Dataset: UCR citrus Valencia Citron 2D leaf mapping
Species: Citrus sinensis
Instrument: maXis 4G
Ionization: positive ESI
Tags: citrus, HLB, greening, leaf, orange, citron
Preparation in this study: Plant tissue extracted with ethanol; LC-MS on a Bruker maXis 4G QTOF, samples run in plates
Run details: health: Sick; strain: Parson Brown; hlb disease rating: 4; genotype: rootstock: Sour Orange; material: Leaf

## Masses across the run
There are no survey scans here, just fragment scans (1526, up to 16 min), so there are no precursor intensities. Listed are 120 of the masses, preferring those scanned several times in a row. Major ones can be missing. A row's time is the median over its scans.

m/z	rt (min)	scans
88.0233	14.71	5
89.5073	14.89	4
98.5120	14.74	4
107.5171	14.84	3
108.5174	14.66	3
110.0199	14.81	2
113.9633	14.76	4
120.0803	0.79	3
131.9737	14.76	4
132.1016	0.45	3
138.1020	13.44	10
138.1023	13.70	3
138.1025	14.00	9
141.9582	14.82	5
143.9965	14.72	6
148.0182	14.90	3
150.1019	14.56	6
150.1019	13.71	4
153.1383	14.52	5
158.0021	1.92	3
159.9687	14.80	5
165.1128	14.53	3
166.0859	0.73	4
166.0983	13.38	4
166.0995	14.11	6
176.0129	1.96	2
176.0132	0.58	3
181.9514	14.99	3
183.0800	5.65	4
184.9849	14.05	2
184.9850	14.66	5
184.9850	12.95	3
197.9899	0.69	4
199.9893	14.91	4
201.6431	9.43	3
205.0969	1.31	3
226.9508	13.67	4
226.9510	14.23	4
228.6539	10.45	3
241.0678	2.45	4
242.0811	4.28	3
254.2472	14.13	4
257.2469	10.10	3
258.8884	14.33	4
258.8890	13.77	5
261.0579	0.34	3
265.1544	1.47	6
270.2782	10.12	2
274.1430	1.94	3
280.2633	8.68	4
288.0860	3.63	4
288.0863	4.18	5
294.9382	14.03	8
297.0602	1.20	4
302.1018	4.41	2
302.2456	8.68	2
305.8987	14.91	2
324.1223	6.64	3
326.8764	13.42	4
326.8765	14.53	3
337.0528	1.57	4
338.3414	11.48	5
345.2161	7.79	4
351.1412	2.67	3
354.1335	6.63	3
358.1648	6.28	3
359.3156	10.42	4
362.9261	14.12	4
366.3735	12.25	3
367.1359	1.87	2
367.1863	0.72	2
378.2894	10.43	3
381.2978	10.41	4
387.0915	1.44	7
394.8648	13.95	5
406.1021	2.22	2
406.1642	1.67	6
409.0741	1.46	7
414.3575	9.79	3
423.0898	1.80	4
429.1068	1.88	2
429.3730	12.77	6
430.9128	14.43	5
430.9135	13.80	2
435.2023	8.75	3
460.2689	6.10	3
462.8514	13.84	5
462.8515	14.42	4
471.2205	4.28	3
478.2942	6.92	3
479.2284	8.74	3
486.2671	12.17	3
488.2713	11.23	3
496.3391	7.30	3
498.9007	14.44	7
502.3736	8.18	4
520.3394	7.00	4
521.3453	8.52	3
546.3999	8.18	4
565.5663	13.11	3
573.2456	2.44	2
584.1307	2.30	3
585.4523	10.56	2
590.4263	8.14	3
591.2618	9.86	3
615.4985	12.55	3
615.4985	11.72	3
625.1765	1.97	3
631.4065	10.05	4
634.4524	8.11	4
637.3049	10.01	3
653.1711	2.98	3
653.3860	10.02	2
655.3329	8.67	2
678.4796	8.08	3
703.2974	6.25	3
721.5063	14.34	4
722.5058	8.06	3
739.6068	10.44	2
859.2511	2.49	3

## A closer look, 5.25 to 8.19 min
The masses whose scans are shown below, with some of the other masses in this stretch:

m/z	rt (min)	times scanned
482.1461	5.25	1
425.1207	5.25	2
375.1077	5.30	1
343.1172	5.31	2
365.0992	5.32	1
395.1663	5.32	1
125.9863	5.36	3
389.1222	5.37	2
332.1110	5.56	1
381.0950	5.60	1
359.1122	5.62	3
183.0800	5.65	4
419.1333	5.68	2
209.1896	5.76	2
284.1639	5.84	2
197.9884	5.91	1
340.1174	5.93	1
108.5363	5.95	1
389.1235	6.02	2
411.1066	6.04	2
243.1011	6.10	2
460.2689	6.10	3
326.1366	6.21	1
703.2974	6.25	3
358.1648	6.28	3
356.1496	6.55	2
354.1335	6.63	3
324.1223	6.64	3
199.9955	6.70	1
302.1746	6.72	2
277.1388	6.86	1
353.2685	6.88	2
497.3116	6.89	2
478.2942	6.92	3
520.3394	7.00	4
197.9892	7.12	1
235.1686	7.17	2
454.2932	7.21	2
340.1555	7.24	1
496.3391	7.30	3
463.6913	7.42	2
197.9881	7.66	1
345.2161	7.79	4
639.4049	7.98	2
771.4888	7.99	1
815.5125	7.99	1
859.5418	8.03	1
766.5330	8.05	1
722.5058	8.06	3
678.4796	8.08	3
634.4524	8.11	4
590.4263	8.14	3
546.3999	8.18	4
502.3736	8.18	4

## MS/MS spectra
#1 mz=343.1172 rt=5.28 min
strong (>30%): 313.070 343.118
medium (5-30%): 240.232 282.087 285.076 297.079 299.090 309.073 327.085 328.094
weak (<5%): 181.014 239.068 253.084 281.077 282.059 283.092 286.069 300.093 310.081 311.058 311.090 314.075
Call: [M+H]+ of Scutellarein tetramethyl ether (C19H18O6); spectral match. COc1ccc(-c2cc(=O)c3c(OC)c(OC)c(OC)cc3o2)cc1. Compound class: Flavonoids.
Fragment ions:
181.014: C8H5O5+
239.068: C15H11O3+
253.084: C16H13O3+ (loss of C3H6O3)
285.076: C16H13O5+ (loss of C3H6O)
299.090: C17H15O5+ (loss of C2H4O)
309.073: C18H13O5+
311.090: C18H15O5+ (loss of CH4O)
313.070: C17H13O6+ (loss of C2H6)
327.085: C18H15O6+ (loss of CH4)
343.118: precursor

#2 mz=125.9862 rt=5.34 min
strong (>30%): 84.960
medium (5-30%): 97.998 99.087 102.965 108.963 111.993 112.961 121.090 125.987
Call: Reads as inorganic or metal-containing ion. This scan alone may not settle the call. Estimated probability 0.78.

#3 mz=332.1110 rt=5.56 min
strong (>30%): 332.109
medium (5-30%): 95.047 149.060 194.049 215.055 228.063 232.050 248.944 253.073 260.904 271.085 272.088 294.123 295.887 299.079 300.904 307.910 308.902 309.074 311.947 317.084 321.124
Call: Ion formula C17H18NO6+; adduct and structure open. This scan alone may not settle the call.

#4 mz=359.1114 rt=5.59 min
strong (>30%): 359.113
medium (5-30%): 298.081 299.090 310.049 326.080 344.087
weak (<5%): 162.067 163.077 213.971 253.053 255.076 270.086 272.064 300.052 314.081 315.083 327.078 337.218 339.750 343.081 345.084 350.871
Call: Likely formula C19H18O7 ([M+H]+, ion C19H19O7+). Estimated probability 0.81. Class: Flavonoids.
Fragment ions:
299.090: C17H15O5+ (loss of C2H4O2)
315.083: C17H15O6+ (loss of C2H4O)
343.081: C18H15O7+ (loss of CH4)
359.113: precursor

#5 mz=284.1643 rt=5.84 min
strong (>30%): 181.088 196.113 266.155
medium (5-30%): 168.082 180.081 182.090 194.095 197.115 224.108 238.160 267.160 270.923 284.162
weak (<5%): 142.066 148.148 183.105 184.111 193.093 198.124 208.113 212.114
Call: Likely formula C18H21NO2 ([M+H]+, ion C18H22NO2+). Estimated probability 0.88.
Fragment ions:
142.066: C10H8N+
168.082: C12H10N+
180.081: C13H10N+
184.111: C13H14N+
194.095: C14H12N+ (loss of C4H10O2)
196.113: C14H14N+ (loss of C4H8O2)
208.113: C15H14N+ (loss of C3H8O2)
224.108: C15H14NO+ (loss of C3H8O)
238.160: C17H20N+ (loss of CH2O2)
266.155: C18H20NO+ (loss of H2O)
284.162: precursor

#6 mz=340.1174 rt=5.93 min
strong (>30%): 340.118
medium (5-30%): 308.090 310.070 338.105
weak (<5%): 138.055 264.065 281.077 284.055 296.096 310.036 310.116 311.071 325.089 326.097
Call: Likely formula C19H17NO5 ([M+H]+, ion C19H18NO5+). Estimated probability 0.94. Class: Quinolines and derivatives.
Candidates for C19H17NO5 [M+H]+, with the chance of each:
0.20 COc1c(O)ccc2c(=O)c3c(O)cc4c(c3[nH]c12)C=CC(C)(C)O4
0.05 Citracridone III, Cn1c2c(O)c(O)ccc2c(=O)c2c(O)cc3c(c21)C=CC(C)(C)O3
0.75 none of these
Fragment ions:
138.055: C7H8NO2+
264.065: C16H10NO3+ (loss of C3H8O2)
284.055: C15H10NO5+ (loss of C4H8)
308.090: C18H14NO4+ (loss of CH4O)
310.070: C17H12NO5+ (loss of C2H6)
340.118: precursor

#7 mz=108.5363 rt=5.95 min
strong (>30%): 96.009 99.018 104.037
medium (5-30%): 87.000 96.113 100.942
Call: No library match. No confident formula.

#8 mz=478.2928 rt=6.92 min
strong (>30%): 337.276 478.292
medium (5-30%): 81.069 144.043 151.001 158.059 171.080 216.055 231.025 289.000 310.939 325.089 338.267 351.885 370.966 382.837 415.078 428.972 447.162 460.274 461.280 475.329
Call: Fragments are those of a lysophosphatidylethanolamine. Mass fits LPE 18:2, C23H44NO7P, as [M+H]+.
Fragment ions:
81.069: C6H9+
171.080: C12H11O+
337.276: C21H37O3+
338.267: C20H36NO3+
478.292: precursor

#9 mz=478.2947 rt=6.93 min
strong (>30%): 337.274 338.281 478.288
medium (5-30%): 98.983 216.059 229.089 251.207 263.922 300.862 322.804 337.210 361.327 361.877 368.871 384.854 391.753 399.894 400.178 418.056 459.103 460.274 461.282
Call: LPE 18:2, C23H44NO7P, [M+H]+; lysophosphatidylethanolamine by its class-specific fragments. Double-bond position and branching are not determined.
Fragment ions:
98.983: H4O4P+
337.274: C21H37O3+
338.281: C17H41NO3P+
478.288: precursor

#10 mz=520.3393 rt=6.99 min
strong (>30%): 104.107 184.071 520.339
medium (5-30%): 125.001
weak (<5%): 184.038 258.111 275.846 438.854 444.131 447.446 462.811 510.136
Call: Level 3: LPC 18:2 | C26H50NO7P | [M+H]+. The chain is known only by its carbons and double bonds.
Fragment ions:
104.107: C5H14NO+
125.001: C2H6O4P+
520.339: precursor

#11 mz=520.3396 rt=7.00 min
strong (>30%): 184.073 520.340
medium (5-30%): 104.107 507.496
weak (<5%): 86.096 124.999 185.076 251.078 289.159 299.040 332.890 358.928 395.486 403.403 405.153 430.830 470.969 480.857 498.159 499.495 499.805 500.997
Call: Level 3: LPC 18:2 | C26H50NO7P | [M+H]+.
Fragment ions:
86.096: C5H12N+
104.107: C5H14NO+
124.999: C2H6O4P+
184.073: C5H15NO4P+
520.340: precursor

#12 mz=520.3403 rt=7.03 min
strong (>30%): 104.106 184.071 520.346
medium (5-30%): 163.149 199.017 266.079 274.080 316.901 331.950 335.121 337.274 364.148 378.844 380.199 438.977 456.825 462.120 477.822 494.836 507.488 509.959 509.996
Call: Lipid: LPC 18:2 (C26H50NO7P, [M+H]+). Double-bond position and branching are not determined.
Fragment ions:
104.106: C5H14NO+
163.149: C12H19+
337.274: C21H37O3+

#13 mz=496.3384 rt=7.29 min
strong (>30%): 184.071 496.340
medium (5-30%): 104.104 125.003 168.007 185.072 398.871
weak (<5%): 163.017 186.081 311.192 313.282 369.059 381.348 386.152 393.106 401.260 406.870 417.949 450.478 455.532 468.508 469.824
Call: Ion formula C24H51NO7P+; adduct and structure open. Estimated probability 0.98.
Fragment ions:
184.071: C5H15NO4P+
496.340: precursor

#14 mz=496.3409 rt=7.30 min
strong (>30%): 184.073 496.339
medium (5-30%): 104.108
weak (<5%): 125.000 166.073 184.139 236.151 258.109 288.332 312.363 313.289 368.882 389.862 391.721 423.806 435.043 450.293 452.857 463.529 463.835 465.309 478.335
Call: LPC 16:0, C24H50NO7P, [M+H]+; lysophosphatidylcholine by its class-specific fragments. The spectrum gives chain length, not branching or attachment site.
Fragment ions:
104.108: C5H14NO+
125.000: C2H6O4P+
184.073: C5H15NO4P+
258.109: C8H21NO6P+
312.363: C21H46N+
313.289: C23H37+
496.339: precursor

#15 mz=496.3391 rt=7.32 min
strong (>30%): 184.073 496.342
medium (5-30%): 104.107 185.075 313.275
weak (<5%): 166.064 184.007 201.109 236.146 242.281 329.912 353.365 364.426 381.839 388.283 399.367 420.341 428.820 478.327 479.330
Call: LPC 16:0, C24H50NO7P, [M+H]+; lysophosphatidylcholine by its class-specific fragments. The spectrum gives chain length, not branching or attachment site.
Fragment ions:
104.107: C5H14NO+
184.073: C5H15NO4P+
313.275: C19H37O3+
388.283: C24H38NO3+
478.327: C24H49NO6P+ (loss of H2O)
496.342: precursor

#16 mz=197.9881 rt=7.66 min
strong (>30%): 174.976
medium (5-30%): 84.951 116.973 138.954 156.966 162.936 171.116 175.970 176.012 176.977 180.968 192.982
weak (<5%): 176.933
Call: Reads as inorganic or metal-containing ion. Estimated probability 0.80.

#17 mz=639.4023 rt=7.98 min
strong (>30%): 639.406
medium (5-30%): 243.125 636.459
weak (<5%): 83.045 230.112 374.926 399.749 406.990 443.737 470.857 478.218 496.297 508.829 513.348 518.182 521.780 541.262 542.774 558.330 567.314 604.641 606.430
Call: Tentative composition C33H60NaO10+. Another ion of the same compound would help confirm this.

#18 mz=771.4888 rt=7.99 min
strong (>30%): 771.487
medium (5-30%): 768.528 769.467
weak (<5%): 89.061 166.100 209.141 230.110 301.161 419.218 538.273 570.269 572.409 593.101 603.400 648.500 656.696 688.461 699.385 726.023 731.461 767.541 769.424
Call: Tentative composition C39H72NaO13+. Another ion of the same compound would help confirm this.

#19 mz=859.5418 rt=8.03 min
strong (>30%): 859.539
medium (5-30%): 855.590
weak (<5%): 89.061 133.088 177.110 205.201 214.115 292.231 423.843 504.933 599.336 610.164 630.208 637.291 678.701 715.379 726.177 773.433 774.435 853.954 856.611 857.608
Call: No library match. No confident formula. Fragments with one fitting formula: 89.061 C4H9O2+. Possible markers: 89.061 (polyethylene glycol unit).

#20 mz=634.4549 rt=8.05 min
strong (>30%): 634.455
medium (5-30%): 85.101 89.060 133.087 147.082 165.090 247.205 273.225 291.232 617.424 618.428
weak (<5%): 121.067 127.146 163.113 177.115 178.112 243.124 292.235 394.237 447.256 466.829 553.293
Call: Ion formula C33H64NO10+; adduct and structure open. Estimated probability 1.00. Class: Phenol ethers.
Fragment ions:
85.101: C6H13+
89.060: C4H9O2+
133.087: C6H13O3+
163.113: C11H15O+
165.090: C10H13O2+
243.124: C12H19O5+
247.205: C17H27O+
291.232: C19H31O2+
447.256: C22H39O9+
617.424: C33H61O10+ (loss of NH3)
634.455: precursor

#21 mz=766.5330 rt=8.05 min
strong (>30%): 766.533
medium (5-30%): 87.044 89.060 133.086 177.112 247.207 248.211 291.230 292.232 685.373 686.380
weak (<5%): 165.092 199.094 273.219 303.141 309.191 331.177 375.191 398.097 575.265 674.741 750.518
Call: Tentative composition C39H76NO13+. Estimated probability 0.75.
Fragment ions:
87.044: C4H7O2+
89.060: C4H9O2+
133.086: C6H13O3+
165.092: C10H13O2+
177.112: C8H17O4+
247.207: C17H27O+
273.219: C19H29O+
291.230: C19H31O2+
303.141: C14H23O7+
309.191: C14H29O7+
766.533: precursor

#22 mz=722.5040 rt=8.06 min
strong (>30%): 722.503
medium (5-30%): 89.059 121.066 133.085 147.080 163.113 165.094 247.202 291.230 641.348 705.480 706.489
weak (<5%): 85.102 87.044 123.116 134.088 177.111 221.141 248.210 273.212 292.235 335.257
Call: Likely CCCCCCCCCc1ccc(OCCOCCOCCOCCOCCOCCOCCOCCOCCOCCOCCO)cc1 (C37H68O12, [M+NH4]+). Estimated probability 0.71. Class: Phenol ethers.
Candidates for C37H68O12 [M+NH4]+, with the chance of each:
0.71 CCCCCCCCCc1ccc(OCCOCCOCCOCCOCCOCCOCCOCCOCCOCCOCCO)cc1
0.06 CCCCCCC(C)(C)c1ccc(OCCOCCOCCOCCOCCOCCOCCOCCOCCOCCOCCO)cc1
0.23 none of these
Fragment ions:
85.102: C6H13+
87.044: C4H7O2+
89.059: C4H9O2+
121.066: C8H9O+
123.116: C9H15+
133.085: C6H13O3+
147.080: C10H11O+
163.113: C11H15O+
177.111: C8H17O4+
291.230: C19H31O2+
335.257: C21H35O3+
705.480: C37H69O12+ (loss of NH3)
722.503: precursor

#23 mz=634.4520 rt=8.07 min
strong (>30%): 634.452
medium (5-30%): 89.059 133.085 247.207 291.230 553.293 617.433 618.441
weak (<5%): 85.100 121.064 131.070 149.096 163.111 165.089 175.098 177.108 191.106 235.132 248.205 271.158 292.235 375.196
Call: [M+NH4]+ of C33H60O10; best candidate, uncertain: Nonoxynol-9, CCCCCCCCCc1ccc(OCCOCCOCCOCCOCCOCCOCCOCCOCCO)cc1. Estimated probability 0.51. Class: Phenol ethers.
Candidates for C33H60O10 [M+NH4]+, with the chance of each:
0.51 Nonoxynol-9, CCCCCCCCCc1ccc(OCCOCCOCCOCCOCCOCCOCCOCCOCCO)cc1
0.07 CCC(C)CCC(CC)c1ccc(OCCOCCOCCOCCOCCOCCOCCOCCOCCO)cc1
0.06 CCC(C)CC(C)(CC)c1ccc(OCCOCCOCCOCCOCCOCCOCCOCCOCCO)cc1
0.05 CCCCCCC(C)(C)c1ccc(OCCOCCOCCOCCOCCOCCOCCOCCOCCO)cc1
0.31 none of these
Fragment ions:
85.100: C6H13+
89.059: C4H9O2+
121.064: C8H9O+
131.070: C6H11O3+
133.085: C6H13O3+
149.096: C10H13O+
163.111: C11H15O+
175.098: C8H15O4+
191.106: C12H15O2+
235.132: C14H19O3+
247.207: C17H27O+
291.230: C19H31O2+
634.452: precursor

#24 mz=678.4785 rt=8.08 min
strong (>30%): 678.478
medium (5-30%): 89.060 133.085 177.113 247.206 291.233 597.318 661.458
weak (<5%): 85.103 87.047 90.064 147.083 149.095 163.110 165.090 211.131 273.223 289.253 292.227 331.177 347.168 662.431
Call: Likely formula C35H64O11 ([M+NH4]+, ion C35H68NO11+). Estimated probability 0.98.
Candidates for C35H64O11 [M+NH4]+, with the chance of each:
0.42 CCCCCCCCCc1ccc(OCCOCCOCCOCCOCCOCCOCCOCCOCCOCCO)cc1
0.14 CCCCCCCCCc1ccccc1OCCOCCOCCOCCOCCOCCOCCOCCOCCOCCO
0.05 CC(C)CCCCCCc1ccc(OCCOCCOCCOCCOCCOCCOCCOCCOCCOCCO)cc1
0.04 CC(C)CC(C)CC(C)c1ccc(OCCOCCOCCOCCOCCOCCOCCOCCOCCOCCO)cc1
0.04 CC(C)C(C)CC(C)(C)c1ccc(OCCOCCOCCOCCOCCOCCOCCOCCOCCOCCO)cc1
0.31 none of these
Fragment ions:
89.060: C4H9O2+
133.085: C6H13O3+
149.095: C10H13O+
163.110: C11H15O+
165.090: C10H13O2+
177.113: C8H17O4+
247.206: C17H27O+
273.223: C19H29O+
289.253: C20H33O+
291.233: C19H31O2+
292.227: C18H30NO2+
347.168: C16H27O8+
678.478: precursor

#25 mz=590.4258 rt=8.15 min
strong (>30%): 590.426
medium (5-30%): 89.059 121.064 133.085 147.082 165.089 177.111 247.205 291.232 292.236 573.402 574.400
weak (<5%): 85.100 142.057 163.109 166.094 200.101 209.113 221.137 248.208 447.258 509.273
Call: Likely formula C31H56O9 ([M+NH4]+, ion C31H60NO9+). Estimated probability 0.77.
Candidates for C31H56O9 [M+NH4]+, with the chance of each:
0.19 CCCCCCC(C)(C)c1ccc(OCCOCCOCCOCCOCCOCCOCCOCCO)cc1
0.18 CCCCCCCCCc1ccc(OCCOCCOCCOCCOCCOCCOCCOCCO)cc1
0.63 none of these
Fragment ions:
85.100: C6H13+
121.064: C8H9O+
147.082: C10H11O+
165.089: C10H13O2+
247.205: C17H27O+
291.232: C19H31O2+
447.258: C22H39O9+
573.402: C31H57O9+ (loss of NH3)
590.426: precursor

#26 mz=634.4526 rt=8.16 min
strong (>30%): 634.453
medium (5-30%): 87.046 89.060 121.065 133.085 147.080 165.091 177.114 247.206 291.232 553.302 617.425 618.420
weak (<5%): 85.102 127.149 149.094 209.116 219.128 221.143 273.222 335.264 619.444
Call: Ion formula C33H64NO10+; adduct and structure open. Estimated probability 1.00.
Fragment ions:
85.102: C6H13+
89.060: C4H9O2+
121.065: C8H9O+
127.149: C9H19+
133.085: C6H13O3+
147.080: C10H11O+
165.091: C10H13O2+
209.116: C12H17O3+
247.206: C17H27O+
273.222: C19H29O+
291.232: C19H31O2+
617.425: C33H61O10+ (loss of NH3)
618.420: C32H60NO10+ (loss of CH4)
634.453: precursor

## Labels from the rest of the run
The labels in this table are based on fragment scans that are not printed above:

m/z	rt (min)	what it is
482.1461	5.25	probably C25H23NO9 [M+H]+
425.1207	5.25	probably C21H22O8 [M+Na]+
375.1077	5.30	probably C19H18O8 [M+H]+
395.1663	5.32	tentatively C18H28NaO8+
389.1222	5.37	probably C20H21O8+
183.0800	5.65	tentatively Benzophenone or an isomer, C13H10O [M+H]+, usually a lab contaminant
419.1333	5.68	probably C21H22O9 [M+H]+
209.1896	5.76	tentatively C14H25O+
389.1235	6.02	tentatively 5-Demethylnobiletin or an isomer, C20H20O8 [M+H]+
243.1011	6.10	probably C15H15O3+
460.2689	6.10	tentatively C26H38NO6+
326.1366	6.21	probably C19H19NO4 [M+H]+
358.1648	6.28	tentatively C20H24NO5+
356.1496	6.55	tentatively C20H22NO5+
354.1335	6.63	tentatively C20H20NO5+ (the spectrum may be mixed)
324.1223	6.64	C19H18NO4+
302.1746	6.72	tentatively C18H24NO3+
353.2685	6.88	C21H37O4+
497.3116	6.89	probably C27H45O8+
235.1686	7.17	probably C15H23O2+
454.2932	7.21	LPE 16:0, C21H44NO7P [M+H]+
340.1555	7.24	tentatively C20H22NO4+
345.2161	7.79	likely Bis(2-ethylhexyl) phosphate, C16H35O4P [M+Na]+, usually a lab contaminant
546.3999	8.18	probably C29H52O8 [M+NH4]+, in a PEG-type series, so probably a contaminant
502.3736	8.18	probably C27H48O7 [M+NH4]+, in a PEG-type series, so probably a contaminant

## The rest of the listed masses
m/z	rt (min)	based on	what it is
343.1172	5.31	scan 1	putatively Scutellarein tetramethyl ether, C19H18O6 [M+H]+
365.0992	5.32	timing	probably [M+Na]+ of the molecule that gives 343.1172 (putatively Scutellarein tetramethyl ether)
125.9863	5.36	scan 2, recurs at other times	probably an inorganic or metal-containing ion (perhaps background, or a peak's tail)
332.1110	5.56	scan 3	probably C17H18NO6+
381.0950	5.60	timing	probably [M+Na]+ of the molecule that gives 359.1122 (C19H18O7)
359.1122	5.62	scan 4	probably C19H18O7 [M+H]+
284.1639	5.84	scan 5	probably C18H21NO2 [M+H]+
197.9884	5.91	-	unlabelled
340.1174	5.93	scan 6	probably C19H17NO5 [M+H]+
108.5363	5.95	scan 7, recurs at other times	unlabelled (perhaps background, or a peak's tail)
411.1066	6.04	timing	probably [M+Na]+ of the molecule that gives 389.1235 (tentatively 5-Demethylnobiletin or an isomer)
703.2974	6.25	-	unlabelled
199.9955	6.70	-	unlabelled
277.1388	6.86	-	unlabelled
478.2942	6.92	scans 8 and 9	LPE 18:2, C23H44NO7P [M+H]+
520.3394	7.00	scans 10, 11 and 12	LPC 18:2, C26H50NO7P [M+H]+
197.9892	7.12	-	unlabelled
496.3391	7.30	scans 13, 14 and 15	LPC 16:0, C24H50NO7P [M+H]+
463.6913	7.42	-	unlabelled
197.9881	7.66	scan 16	probably an inorganic or metal-containing ion
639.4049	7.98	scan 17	tentatively C33H60NaO10+
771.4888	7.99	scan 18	tentatively C39H72NaO13+
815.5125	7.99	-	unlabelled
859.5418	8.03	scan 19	unlabelled
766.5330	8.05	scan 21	tentatively C39H76NO13+, in a PEG-type series, so probably a contaminant
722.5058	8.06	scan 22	likely CCCCCCCCCc1ccc(OCCOCCOCCOCCOCCOCCOCCOCCOCCOCCOCCO)cc1, C37H68O12 [M+NH4]+, usually a lab contaminant
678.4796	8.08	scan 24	probably C35H64O11 [M+NH4]+, in a PEG-type series, so probably a contaminant
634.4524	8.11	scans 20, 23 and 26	tentatively Nonoxynol-9, C33H60O10 [M+NH4]+, usually a lab contaminant
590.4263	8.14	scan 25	probably C31H56O9 [M+NH4]+, in a PEG-type series, so probably a contaminant

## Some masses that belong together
- At 5.31 min, 2 masses probably come from one molecule, putatively Scutellarein tetramethyl ether (C19H18O6): 343.1172 [M+H]+ and 365.0992 [M+Na]+.
- At 5.62 min, 2 masses probably come from one molecule, C19H18O7: 359.1122 [M+H]+ and 381.0950 [M+Na]+.
- At 6.02 min, 2 masses probably come from one molecule, tentatively 5-Demethylnobiletin or an isomer (C20H20O8): 389.1235 [M+H]+ and 411.1066 [M+Na]+.